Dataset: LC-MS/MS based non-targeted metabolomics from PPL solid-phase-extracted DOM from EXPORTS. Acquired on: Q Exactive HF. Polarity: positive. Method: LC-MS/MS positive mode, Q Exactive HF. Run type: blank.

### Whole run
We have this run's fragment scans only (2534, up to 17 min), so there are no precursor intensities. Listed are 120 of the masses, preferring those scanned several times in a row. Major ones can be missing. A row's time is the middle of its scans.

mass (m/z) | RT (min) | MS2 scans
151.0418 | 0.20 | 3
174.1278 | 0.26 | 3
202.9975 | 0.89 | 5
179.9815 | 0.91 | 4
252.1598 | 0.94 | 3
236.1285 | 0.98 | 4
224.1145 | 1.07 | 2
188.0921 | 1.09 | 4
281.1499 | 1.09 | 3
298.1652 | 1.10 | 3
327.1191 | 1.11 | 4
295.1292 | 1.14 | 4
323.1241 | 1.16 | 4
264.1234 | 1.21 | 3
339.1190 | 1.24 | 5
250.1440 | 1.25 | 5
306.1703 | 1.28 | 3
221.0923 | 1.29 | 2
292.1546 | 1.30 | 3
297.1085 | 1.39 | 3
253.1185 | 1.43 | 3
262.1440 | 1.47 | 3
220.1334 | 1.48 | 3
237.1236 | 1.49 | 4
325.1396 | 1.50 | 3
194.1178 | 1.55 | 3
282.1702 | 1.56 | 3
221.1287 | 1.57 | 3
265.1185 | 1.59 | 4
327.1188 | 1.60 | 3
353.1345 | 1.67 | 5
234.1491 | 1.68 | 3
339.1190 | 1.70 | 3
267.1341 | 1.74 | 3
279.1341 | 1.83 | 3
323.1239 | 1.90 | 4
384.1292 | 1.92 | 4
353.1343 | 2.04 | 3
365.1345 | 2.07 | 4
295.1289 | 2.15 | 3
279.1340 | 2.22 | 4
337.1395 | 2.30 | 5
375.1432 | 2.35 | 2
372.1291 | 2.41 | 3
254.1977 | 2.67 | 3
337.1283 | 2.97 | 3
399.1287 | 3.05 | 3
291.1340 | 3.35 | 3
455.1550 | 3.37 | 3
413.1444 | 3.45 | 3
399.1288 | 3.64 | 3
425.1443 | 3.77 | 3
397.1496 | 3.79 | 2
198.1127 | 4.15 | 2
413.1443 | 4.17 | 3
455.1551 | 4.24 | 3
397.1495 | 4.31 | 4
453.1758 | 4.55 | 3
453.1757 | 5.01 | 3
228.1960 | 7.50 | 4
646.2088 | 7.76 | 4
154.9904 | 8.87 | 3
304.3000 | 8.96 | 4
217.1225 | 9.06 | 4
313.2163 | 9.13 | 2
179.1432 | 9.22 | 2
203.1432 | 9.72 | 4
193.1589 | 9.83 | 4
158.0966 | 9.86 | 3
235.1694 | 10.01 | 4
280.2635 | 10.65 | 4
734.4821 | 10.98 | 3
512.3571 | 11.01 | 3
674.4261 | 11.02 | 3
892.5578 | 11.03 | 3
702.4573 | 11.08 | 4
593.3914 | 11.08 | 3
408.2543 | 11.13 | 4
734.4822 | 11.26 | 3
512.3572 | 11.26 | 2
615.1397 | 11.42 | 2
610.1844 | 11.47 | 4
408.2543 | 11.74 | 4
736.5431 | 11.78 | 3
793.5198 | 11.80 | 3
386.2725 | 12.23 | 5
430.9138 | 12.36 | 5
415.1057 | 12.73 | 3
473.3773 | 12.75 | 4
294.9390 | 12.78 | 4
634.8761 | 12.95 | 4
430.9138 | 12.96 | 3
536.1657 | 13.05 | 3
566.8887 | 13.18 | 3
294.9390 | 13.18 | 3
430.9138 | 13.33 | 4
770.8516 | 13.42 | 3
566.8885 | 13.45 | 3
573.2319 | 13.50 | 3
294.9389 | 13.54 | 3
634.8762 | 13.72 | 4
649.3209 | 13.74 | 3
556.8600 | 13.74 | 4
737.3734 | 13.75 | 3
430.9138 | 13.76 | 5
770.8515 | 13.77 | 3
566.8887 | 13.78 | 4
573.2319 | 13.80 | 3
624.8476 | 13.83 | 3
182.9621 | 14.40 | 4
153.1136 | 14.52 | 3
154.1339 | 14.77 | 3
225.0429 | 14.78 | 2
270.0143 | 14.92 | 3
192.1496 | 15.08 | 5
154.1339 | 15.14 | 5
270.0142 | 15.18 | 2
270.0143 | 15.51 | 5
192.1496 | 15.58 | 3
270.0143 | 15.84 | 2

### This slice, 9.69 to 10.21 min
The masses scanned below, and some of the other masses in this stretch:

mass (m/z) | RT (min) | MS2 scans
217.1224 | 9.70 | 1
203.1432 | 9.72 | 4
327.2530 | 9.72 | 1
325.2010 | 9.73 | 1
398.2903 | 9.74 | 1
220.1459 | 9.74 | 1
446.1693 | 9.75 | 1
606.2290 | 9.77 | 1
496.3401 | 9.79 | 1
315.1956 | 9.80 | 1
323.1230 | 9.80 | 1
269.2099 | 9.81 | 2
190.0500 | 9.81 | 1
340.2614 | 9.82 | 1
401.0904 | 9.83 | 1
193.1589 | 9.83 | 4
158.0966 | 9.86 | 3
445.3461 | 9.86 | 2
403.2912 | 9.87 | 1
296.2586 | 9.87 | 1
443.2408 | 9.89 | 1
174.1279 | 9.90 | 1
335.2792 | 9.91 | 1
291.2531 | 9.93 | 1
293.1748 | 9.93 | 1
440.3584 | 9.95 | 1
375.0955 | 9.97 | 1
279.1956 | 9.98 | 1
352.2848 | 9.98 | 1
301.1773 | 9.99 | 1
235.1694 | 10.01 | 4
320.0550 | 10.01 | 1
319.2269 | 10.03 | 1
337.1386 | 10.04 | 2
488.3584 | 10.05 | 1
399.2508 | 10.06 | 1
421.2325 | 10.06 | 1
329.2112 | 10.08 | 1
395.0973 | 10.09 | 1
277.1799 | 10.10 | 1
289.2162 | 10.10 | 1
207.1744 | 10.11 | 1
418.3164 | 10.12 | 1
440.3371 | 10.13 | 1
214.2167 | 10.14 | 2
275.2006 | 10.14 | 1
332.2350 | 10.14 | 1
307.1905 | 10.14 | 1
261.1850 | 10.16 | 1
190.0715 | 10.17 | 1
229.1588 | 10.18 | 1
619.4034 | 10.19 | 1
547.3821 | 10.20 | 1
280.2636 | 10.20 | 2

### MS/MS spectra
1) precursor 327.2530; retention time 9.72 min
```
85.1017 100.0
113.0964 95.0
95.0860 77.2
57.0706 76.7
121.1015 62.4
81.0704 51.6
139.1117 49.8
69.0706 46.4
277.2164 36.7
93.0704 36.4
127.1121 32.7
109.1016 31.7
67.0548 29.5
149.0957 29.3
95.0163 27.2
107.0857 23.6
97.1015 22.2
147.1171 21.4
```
Composition C19H35O4+; not identified further. Estimated probability 1.00. Likely class: Fatty Acyls.
Peaks: 57.0706 = C4H9+ | 67.0548 = C5H7+ | 69.0706 = C5H9+ | 81.0704 = C6H9+ | 85.1017 = C6H13+ | 93.0704 = C7H9+ | 95.0860 = C7H11+ | 97.1015 = C7H13+ | 107.0857 = C8H11+ | 109.1016 = C8H13+ | 113.0964 = C7H13O+ | 121.1015 = C9H13+ | 127.1121 = C8H15O+ | 139.1117 = C9H15O+ loss of C10H20O3 | 147.1171 = C11H15+ | 149.0957 = C10H13O+ | 277.2164 = C18H29O2+

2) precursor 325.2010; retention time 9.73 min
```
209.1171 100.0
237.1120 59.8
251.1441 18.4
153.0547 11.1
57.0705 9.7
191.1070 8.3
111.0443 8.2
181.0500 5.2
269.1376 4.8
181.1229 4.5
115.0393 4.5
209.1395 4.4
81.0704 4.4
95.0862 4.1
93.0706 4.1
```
C18H29O5+; most likely C18H28O5 as [M+H]+. No structure assigned. Estimated probability 0.80.
Peaks: 57.0705 = C4H9+ | 81.0704 = C6H9+ | 93.0706 = C7H9+ | 95.0862 = C7H11+ | 111.0443 = C6H7O2+ | 115.0393 = C5H7O3+ | 153.0547 = C8H9O3+ loss of C10H20O2 | 181.0500 = C9H9O4+ loss of C9H20O | 181.1229 = C11H17O2+ loss of C7H12O3 | 191.1070 = C12H15O2+ loss of C6H14O3 | 209.1171 = C12H17O3+ loss of C6H12O2 | 209.1395 = C9H21O5+ loss of C9H8 | 237.1120 = C13H17O4+ loss of C5H12O

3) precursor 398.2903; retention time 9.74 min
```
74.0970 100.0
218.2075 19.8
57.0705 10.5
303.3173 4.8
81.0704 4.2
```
Ion formula probably C22H40NO5+. Estimated probability 0.79.
Peaks: 57.0705 = C4H9+ | 74.0970 = C4H12N+ | 81.0704 = C6H9+

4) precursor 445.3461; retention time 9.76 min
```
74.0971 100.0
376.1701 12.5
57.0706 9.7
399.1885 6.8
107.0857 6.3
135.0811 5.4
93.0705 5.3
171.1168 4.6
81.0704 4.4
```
Fragments with one fitting formula: 135.0811 C9H11O+, 107.0857 C8H11+, 93.0705 C7H9+, 74.0971 C4H12N+.

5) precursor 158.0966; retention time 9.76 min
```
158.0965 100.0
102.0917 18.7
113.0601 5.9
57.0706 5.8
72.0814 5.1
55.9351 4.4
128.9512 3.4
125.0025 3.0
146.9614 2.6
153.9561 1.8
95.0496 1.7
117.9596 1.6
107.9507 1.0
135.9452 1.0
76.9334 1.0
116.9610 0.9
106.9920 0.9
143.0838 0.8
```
Unassigned.

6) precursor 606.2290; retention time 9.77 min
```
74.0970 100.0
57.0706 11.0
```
Fragments with one fitting formula: 74.0970 C4H12N+, 57.0706 C4H9+.

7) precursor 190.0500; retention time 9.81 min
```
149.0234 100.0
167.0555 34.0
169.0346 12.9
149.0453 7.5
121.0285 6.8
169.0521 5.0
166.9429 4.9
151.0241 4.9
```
Ion formula probably C10H8NO3+. Estimated probability 0.66.
Peaks: 121.0285 = C7H5O2+ loss of C3H3NO | 149.0234 = C8H5O3+ loss of C2H3N

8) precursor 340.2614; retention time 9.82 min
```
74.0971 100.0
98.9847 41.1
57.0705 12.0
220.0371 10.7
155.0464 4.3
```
Fragments with one fitting formula: 74.0971 C4H12N+, 57.0705 C4H9+.

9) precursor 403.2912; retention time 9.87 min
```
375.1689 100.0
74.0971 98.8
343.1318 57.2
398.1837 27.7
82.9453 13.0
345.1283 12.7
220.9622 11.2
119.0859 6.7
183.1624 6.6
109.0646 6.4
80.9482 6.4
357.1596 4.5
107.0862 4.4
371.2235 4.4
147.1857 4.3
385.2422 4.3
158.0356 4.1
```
Fragments with one fitting formula: 119.0859 C9H11+, 74.0971 C4H12N+.

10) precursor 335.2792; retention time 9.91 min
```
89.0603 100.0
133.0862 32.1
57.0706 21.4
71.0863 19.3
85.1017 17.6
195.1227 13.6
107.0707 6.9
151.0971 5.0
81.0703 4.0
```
Tentatively 2-[2-[2-(2-decoxyethoxy)ethoxy]ethoxy]ethanol, CCCCCCCCCCOCCOCCOCCOCCO or a related isomer (C18H38O5, [M+H]+). Estimated probability 0.69. Likely class: Organooxygen compounds.
Peaks: 57.0706 = C4H9+ | 71.0863 = C5H11+ | 81.0703 = C6H9+ | 85.1017 = C6H13+ | 107.0707 = C4H11O3+ | 151.0971 = C6H15O4+ loss of C12H24O | 195.1227 = C8H19O5+ loss of C10H20

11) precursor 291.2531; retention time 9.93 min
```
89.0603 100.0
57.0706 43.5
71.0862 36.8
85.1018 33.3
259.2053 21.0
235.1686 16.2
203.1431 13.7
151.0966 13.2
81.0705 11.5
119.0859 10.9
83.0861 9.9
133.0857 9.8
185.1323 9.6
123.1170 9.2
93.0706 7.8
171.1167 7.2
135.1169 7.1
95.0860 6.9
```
Tentatively 2-[2-(2-decoxyethoxy)ethoxy]ethanol, CCCCCCCCCCOCCOCCOCCO or a related isomer (C16H34O4, [M+H]+). Estimated probability 0.50. Likely class: Organooxygen compounds.
Candidates for C16H34O4 [M+H]+, with the chance of each: 2-[2-(2-decoxyethoxy)ethoxy]ethanol, CCCCCCCCCCOCCOCCOCCO (0.41) | 2-[2-[2-(8-methylnonoxy)ethoxy]ethoxy]ethanol, CC(C)CCCCCCCOCCOCCOCCO (0.03) | not listed (0.56)
Peaks: 57.0706 = C4H9+ | 71.0862 = C5H11+ | 81.0705 = C6H9+ | 83.0861 = C6H11+ | 85.1018 = C6H13+ | 93.0706 = C7H9+ | 95.0860 = C7H11+ | 119.0859 = C9H11+ | 123.1170 = C9H15+ | 135.1169 = C10H15+ | 151.0966 = C6H15O4+ loss of C10H20

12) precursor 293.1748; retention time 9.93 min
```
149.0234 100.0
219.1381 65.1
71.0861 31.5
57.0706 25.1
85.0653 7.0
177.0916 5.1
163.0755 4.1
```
C17H25O4+; most likely C17H24O4 as [M+H]+. No structure assigned. Estimated probability 0.85.
Peaks: 57.0706 = C4H9+ | 71.0861 = C5H11+ | 85.0653 = C5H9O+ | 149.0234 = C8H5O3+ loss of C9H20O | 163.0755 = C10H11O2+ loss of C7H14O2 | 177.0916 = C11H13O2+ loss of C6H12O2 | 219.1381 = C14H19O2+ loss of C3H6O2

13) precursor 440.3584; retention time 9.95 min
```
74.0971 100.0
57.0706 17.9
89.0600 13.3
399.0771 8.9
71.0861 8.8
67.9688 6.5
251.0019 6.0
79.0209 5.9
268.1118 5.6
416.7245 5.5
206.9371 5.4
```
Composition C22H50NO7+; not identified further. Estimated probability 0.97. Likely class: Organooxygen compounds. A better scan would help confirm this.
Peaks: 57.0706 = C4H9+ | 71.0861 = C5H11+ | 89.0600 = C4H9O2+

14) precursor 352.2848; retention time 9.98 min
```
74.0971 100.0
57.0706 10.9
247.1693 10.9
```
Composition C21H38NO3+; not identified further. Estimated probability 0.99.
Peaks: 57.0706 = C4H9+

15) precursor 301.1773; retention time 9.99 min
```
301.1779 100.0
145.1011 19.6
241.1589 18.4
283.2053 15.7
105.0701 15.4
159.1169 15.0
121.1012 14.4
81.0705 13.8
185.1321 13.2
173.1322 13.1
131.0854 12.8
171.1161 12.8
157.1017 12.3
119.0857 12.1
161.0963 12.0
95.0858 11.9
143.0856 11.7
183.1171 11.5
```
Composition C17H26NaO3+; not identified further. Another ion of the same compound would help confirm this. Estimated probability 0.92.
Peaks: 81.0705 = C6H9+ | 95.0858 = C7H11+ | 105.0701 = C8H9+ loss of C9H17NaO3 | 119.0857 = C9H11+ loss of C8H15NaO3 | 121.1012 = C9H13+ loss of C8H13NaO3 | 131.0854 = C10H11+ loss of C7H15NaO3 | 143.0856 = C11H11+ | 145.1011 = C11H13+ loss of C6H13NaO3 | 157.1017 = C12H13+ | 159.1169 = C12H15+ loss of C5H11NaO3 | 161.0963 = C11H13O+ loss of C6H13NaO2 | 173.1322 = C13H17+ loss of C4H9NaO3 | 183.1171 = C14H15+ | 241.1589 = C17H21O+ | 301.1779 = precursor

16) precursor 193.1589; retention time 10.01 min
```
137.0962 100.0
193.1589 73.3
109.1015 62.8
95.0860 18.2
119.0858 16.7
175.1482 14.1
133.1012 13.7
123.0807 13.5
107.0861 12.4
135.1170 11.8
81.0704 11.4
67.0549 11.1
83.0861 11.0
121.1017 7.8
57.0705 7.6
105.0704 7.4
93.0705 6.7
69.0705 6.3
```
C13H21O+; most likely C13H20O as [M+H]+. No structure assigned. Estimated probability 0.79.
Candidates for C13H20O [M+H]+, with the chance of each: beta-ionone, CC(=O)C=CC1=C(C)CCCC1(C)C (0.29) | 2-methyl-3-(2,6,6-trimethylcyclohex-2-en-1-yl)prop-2-enal, CC(C=O)=CC1C(C)=CCCC1(C)C (0.04) | 3a,6-dimethyl-6a-propan-2-yl-3,4-dihydro-1H-pentalen-2-one, CC1=CCC2(C)CC(=O)CC12C(C)C (0.04) | CC(C)=C1CCC2(C)CC(=O)CC12C (0.03) | not listed (0.60)
Peaks: 57.0705 = C4H9+ loss of C9H12O | 67.0549 = C5H7+ loss of C8H14O | 69.0705 = C5H9+ loss of C8H12O | 81.0704 = C6H9+ loss of C7H12O | 83.0861 = C6H11+ loss of C7H10O | 93.0705 = C7H9+ loss of C6H12O | 95.0860 = C7H11+ loss of C6H10O | 105.0704 = C8H9+ loss of C5H12O | 107.0861 = C8H11+ loss of C5H10O | 109.1015 = C8H13+ loss of C5H8O | 119.0858 = C9H11+ loss of C4H10O | 121.1017 = C9H13+ loss of C4H8O | 123.0807 = C8H11O+ loss of C5H10 | 133.1012 = C10H13+ loss of C3H8O | 135.1170 = C10H15+ loss of C3H6O | 137.0962 = C9H13O+ loss of C4H8 | 175.1482 = C13H19+ loss of H2O | 193.1589 = precursor

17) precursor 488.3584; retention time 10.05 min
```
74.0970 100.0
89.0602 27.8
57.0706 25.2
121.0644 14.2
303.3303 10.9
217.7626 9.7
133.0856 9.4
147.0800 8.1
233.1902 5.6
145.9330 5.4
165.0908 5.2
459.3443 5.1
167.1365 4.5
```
Composition C26H50NO7+; not identified further. Estimated probability 1.00. Likely class: Benzene and substituted derivatives.
Peaks: 57.0706 = C4H9+ | 121.0644 = C8H9O+ | 147.0800 = C10H11O+ | 165.0908 = C10H13O2+ | 233.1902 = C16H25O+

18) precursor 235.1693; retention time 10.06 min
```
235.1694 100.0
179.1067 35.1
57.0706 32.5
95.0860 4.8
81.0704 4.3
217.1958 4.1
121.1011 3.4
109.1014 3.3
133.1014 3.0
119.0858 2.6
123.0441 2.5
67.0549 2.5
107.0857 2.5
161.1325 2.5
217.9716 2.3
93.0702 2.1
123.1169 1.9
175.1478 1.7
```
C15H23O2+; most likely C15H22O2 as [M+H]+. No structure assigned. Estimated probability 0.99.
Candidates for C15H22O2 [M+H]+, with the chance of each: 3,5-Ditert-butyl-4-hydroxybenzaldehyde, CC(C)(C)c1cc(C=O)cc(C(C)(C)C)c1O (0.11) | 3,5-Di-tert-butylsalicylaldehyde, CC(C)(C)c1cc(C=O)c(O)c(C(C)(C)C)c1 (0.11) | 3,5-Di-tert-butylbenzoic acid, CC(C)(C)c1cc(C(=O)O)cc(C(C)(C)C)c1 (0.04) | not listed (0.74)
Peaks: 57.0706 = C4H9+ loss of C11H14O2 | 67.0549 = C5H7+ loss of C10H16O2 | 81.0704 = C6H9+ loss of C9H14O2 | 93.0702 = C7H9+ loss of C8H14O2 | 95.0860 = C7H11+ loss of C8H12O2 | 107.0857 = C8H11+ loss of C7H12O2 | 109.1014 = C8H13+ loss of C7H10O2 | 119.0858 = C9H11+ loss of C6H12O2 | 121.1011 = C9H13+ loss of C6H10O2 | 123.0441 = C7H7O2+ loss of C8H16 | 123.1169 = C9H15+ loss of C6H8O2 | 133.1014 = C10H13+ loss of C5H10O2 | 161.1325 = C12H17+ loss of C3H6O2 | 175.1478 = C13H19+ loss of C2H4O2 | 179.1067 = C11H15O2+ loss of C4H8 | 235.1694 = precursor

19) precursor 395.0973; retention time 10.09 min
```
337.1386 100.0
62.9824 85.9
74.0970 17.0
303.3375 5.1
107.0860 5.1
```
Fragments with one fitting formula: 107.0860 C8H11+, 74.0970 C4H12N+.

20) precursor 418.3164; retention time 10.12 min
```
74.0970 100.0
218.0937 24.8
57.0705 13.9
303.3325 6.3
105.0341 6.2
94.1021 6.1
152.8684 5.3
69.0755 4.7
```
Ion formula probably C22H44NO6+. Estimated probability 0.85.
Peaks: 57.0705 = C4H9+ | 74.0970 = C4H12N+ | 105.0341 = C7H5O+

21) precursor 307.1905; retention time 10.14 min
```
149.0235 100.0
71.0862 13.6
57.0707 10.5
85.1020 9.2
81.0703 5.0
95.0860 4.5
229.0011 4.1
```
C18H27O4+; most likely C18H26O4 as [M+H]+. No structure assigned. Estimated probability 0.96. Likely class: Benzene and substituted derivatives.
Candidates for C18H26O4 [M+H]+, with the chance of each: Monoisodecyl phthalate, CC(C)CCCCCCCOC(=O)c1ccccc1C(=O)O (0.11) | not listed (0.89)
Peaks: 57.0707 = C4H9+ | 71.0862 = C5H11+ | 81.0703 = C6H9+ | 85.1020 = C6H13+ | 95.0860 = C7H11+ | 149.0235 = C8H5O3+ loss of C10H22O

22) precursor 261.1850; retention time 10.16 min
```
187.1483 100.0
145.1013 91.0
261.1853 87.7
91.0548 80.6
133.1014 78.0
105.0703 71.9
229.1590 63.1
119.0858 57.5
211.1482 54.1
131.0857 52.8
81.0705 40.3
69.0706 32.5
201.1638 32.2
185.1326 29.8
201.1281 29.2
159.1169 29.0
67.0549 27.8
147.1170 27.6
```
Composition C17H25O2+; not identified further. Estimated probability 1.00.
Peaks: 67.0549 = C5H7+ loss of C12H18O2 | 69.0706 = C5H9+ loss of C12H16O2 | 81.0705 = C6H9+ loss of C11H16O2 | 91.0548 = C7H7+ loss of C10H18O2 | 105.0703 = C8H9+ loss of C9H16O2 | 119.0858 = C9H11+ loss of C8H14O2 | 131.0857 = C10H11+ loss of C7H14O2 | 133.1014 = C10H13+ loss of C7H12O2 | 145.1013 = C11H13+ loss of C6H12O2 | 147.1170 = C11H15+ loss of C6H10O2 | 159.1169 = C12H15+ loss of C5H10O2 | 185.1326 = C14H17+ loss of C3H8O2 | 187.1483 = C14H19+ loss of C3H6O2 | 201.1281 = C14H17O+ loss of C3H8O | 201.1638 = C15H21+ loss of C2H4O2 | 211.1482 = C16H19+ | 229.1590 = C16H21O+ loss of CH4O | 261.1853 = precursor

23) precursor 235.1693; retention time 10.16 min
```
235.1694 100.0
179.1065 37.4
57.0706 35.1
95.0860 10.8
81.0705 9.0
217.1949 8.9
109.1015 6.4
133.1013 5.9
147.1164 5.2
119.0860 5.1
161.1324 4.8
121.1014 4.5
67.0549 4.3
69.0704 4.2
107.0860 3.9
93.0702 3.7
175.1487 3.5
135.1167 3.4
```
C15H23O2+; most likely C15H22O2 as [M+H]+. No structure assigned. Estimated probability 0.98.
Candidates for C15H22O2 [M+H]+, with the chance of each: 3,5-Ditert-butyl-4-hydroxybenzaldehyde, CC(C)(C)c1cc(C=O)cc(C(C)(C)C)c1O (0.22) | 3,5-Di-tert-butylsalicylaldehyde, CC(C)(C)c1cc(C=O)c(O)c(C(C)(C)C)c1 (0.13) | 3,5-Di-tert-butylbenzoic acid, CC(C)(C)c1cc(C(=O)O)cc(C(C)(C)C)c1 (0.04) | not listed (0.61)
Peaks: 57.0706 = C4H9+ loss of C11H14O2 | 67.0549 = C5H7+ loss of C10H16O2 | 69.0704 = C5H9+ loss of C10H14O2 | 81.0705 = C6H9+ loss of C9H14O2 | 93.0702 = C7H9+ loss of C8H14O2 | 95.0860 = C7H11+ loss of C8H12O2 | 107.0860 = C8H11+ loss of C7H12O2 | 109.1015 = C8H13+ loss of C7H10O2 | 119.0860 = C9H11+ loss of C6H12O2 | 121.1014 = C9H13+ loss of C6H10O2 | 133.1013 = C10H13+ loss of C5H10O2 | 135.1167 = C10H15+ loss of C5H8O2 | 147.1164 = C11H15+ loss of C4H8O2 | 161.1324 = C12H17+ loss of C3H6O2 | 175.1487 = C13H19+ loss of C2H4O2 | 179.1065 = C11H15O2+ loss of C4H8 | 235.1694 = precursor

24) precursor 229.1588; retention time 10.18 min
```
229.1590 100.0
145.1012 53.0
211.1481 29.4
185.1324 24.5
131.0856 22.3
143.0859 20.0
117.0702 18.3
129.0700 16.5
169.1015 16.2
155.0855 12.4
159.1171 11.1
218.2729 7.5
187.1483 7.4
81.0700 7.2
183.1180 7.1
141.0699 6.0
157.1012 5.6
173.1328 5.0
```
Composition C16H21O+; not identified further. Estimated probability 1.00.
Peaks: 81.0700 = C6H9+ loss of C10H12O | 117.0702 = C9H9+ loss of C7H12O | 129.0700 = C10H9+ loss of C6H12O | 131.0856 = C10H11+ loss of C6H10O | 141.0699 = C11H9+ loss of C5H12O | 143.0859 = C11H11+ loss of C5H10O | 145.1012 = C11H13+ loss of C5H8O | 155.0855 = C12H11+ loss of C4H10O | 157.1012 = C12H13+ loss of C4H8O | 159.1171 = C12H15+ loss of C4H6O | 169.1015 = C13H13+ loss of C3H8O | 173.1328 = C13H17+ loss of C3H4O | 183.1180 = C14H15+ loss of C2H6O | 185.1324 = C14H17+ loss of C2H4O | 187.1483 = C14H19+ loss of C2H2O | 211.1481 = C16H19+ loss of H2O | 229.1590 = precursor

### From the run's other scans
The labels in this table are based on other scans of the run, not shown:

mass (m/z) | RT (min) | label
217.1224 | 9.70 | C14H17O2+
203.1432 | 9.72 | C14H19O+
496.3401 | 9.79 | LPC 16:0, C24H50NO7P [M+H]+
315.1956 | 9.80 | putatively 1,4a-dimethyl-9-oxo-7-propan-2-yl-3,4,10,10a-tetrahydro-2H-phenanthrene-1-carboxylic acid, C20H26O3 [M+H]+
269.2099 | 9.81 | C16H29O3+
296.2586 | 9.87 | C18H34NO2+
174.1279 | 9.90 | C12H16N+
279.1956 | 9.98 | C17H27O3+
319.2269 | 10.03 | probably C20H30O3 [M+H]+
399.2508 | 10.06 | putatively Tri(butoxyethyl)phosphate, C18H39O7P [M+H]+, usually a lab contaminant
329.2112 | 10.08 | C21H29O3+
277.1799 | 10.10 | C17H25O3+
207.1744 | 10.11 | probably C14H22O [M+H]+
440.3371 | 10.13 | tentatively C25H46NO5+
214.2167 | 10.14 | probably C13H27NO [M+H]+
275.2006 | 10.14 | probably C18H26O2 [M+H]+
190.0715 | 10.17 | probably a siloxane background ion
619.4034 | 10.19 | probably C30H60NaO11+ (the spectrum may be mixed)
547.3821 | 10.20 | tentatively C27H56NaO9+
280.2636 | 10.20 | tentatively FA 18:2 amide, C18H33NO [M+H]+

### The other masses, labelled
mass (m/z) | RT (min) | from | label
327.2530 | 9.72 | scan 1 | C19H35O4+
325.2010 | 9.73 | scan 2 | probably C18H28O5 [M+H]+
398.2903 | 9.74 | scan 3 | tentatively C22H40NO5+
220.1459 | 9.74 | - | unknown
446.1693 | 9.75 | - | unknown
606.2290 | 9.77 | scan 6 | unknown
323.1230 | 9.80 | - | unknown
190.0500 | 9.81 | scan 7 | tentatively C10H8NO3+
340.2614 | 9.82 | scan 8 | unknown
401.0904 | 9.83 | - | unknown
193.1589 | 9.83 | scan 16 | probably C13H20O [M+H]+
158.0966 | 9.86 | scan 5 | unknown
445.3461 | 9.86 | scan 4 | unknown
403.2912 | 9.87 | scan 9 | unknown
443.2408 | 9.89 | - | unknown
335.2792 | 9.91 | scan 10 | tentatively 2-[2-[2-(2-decoxyethoxy)ethoxy]ethoxy]ethanol or an isomer, C18H38O5 [M+H]+, usually a lab contaminant
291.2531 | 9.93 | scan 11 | tentatively 2-[2-(2-decoxyethoxy)ethoxy]ethanol or an isomer, C16H34O4 [M+H]+, usually a lab contaminant
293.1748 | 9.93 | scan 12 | probably C17H24O4 [M+H]+
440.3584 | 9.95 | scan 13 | probably C22H50NO7+
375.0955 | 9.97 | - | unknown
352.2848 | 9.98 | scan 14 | C21H38NO3+
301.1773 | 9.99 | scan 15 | probably C17H26NaO3+
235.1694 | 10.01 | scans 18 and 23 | probably C15H22O2 [M+H]+
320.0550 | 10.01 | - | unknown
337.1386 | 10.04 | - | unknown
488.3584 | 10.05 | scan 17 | C26H50NO7+
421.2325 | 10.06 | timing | probably [M+Na]+ of the molecule that gives 399.2508 (putatively Tri(butoxyethyl)phosphate), usually a lab contaminant
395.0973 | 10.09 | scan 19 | unknown
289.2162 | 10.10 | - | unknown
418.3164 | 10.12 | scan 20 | tentatively C22H44NO6+
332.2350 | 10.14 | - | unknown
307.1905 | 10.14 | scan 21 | probably C18H26O4 [M+H]+
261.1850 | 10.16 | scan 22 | C17H25O2+
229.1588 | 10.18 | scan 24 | C16H21O+

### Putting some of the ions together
- At 10.06 min, 2 masses probably come from one molecule, putatively Tri(butoxyethyl)phosphate (C18H39O7P), usually a lab contaminant: 399.2508 [M+H]+ and 421.2325 [M+Na]+.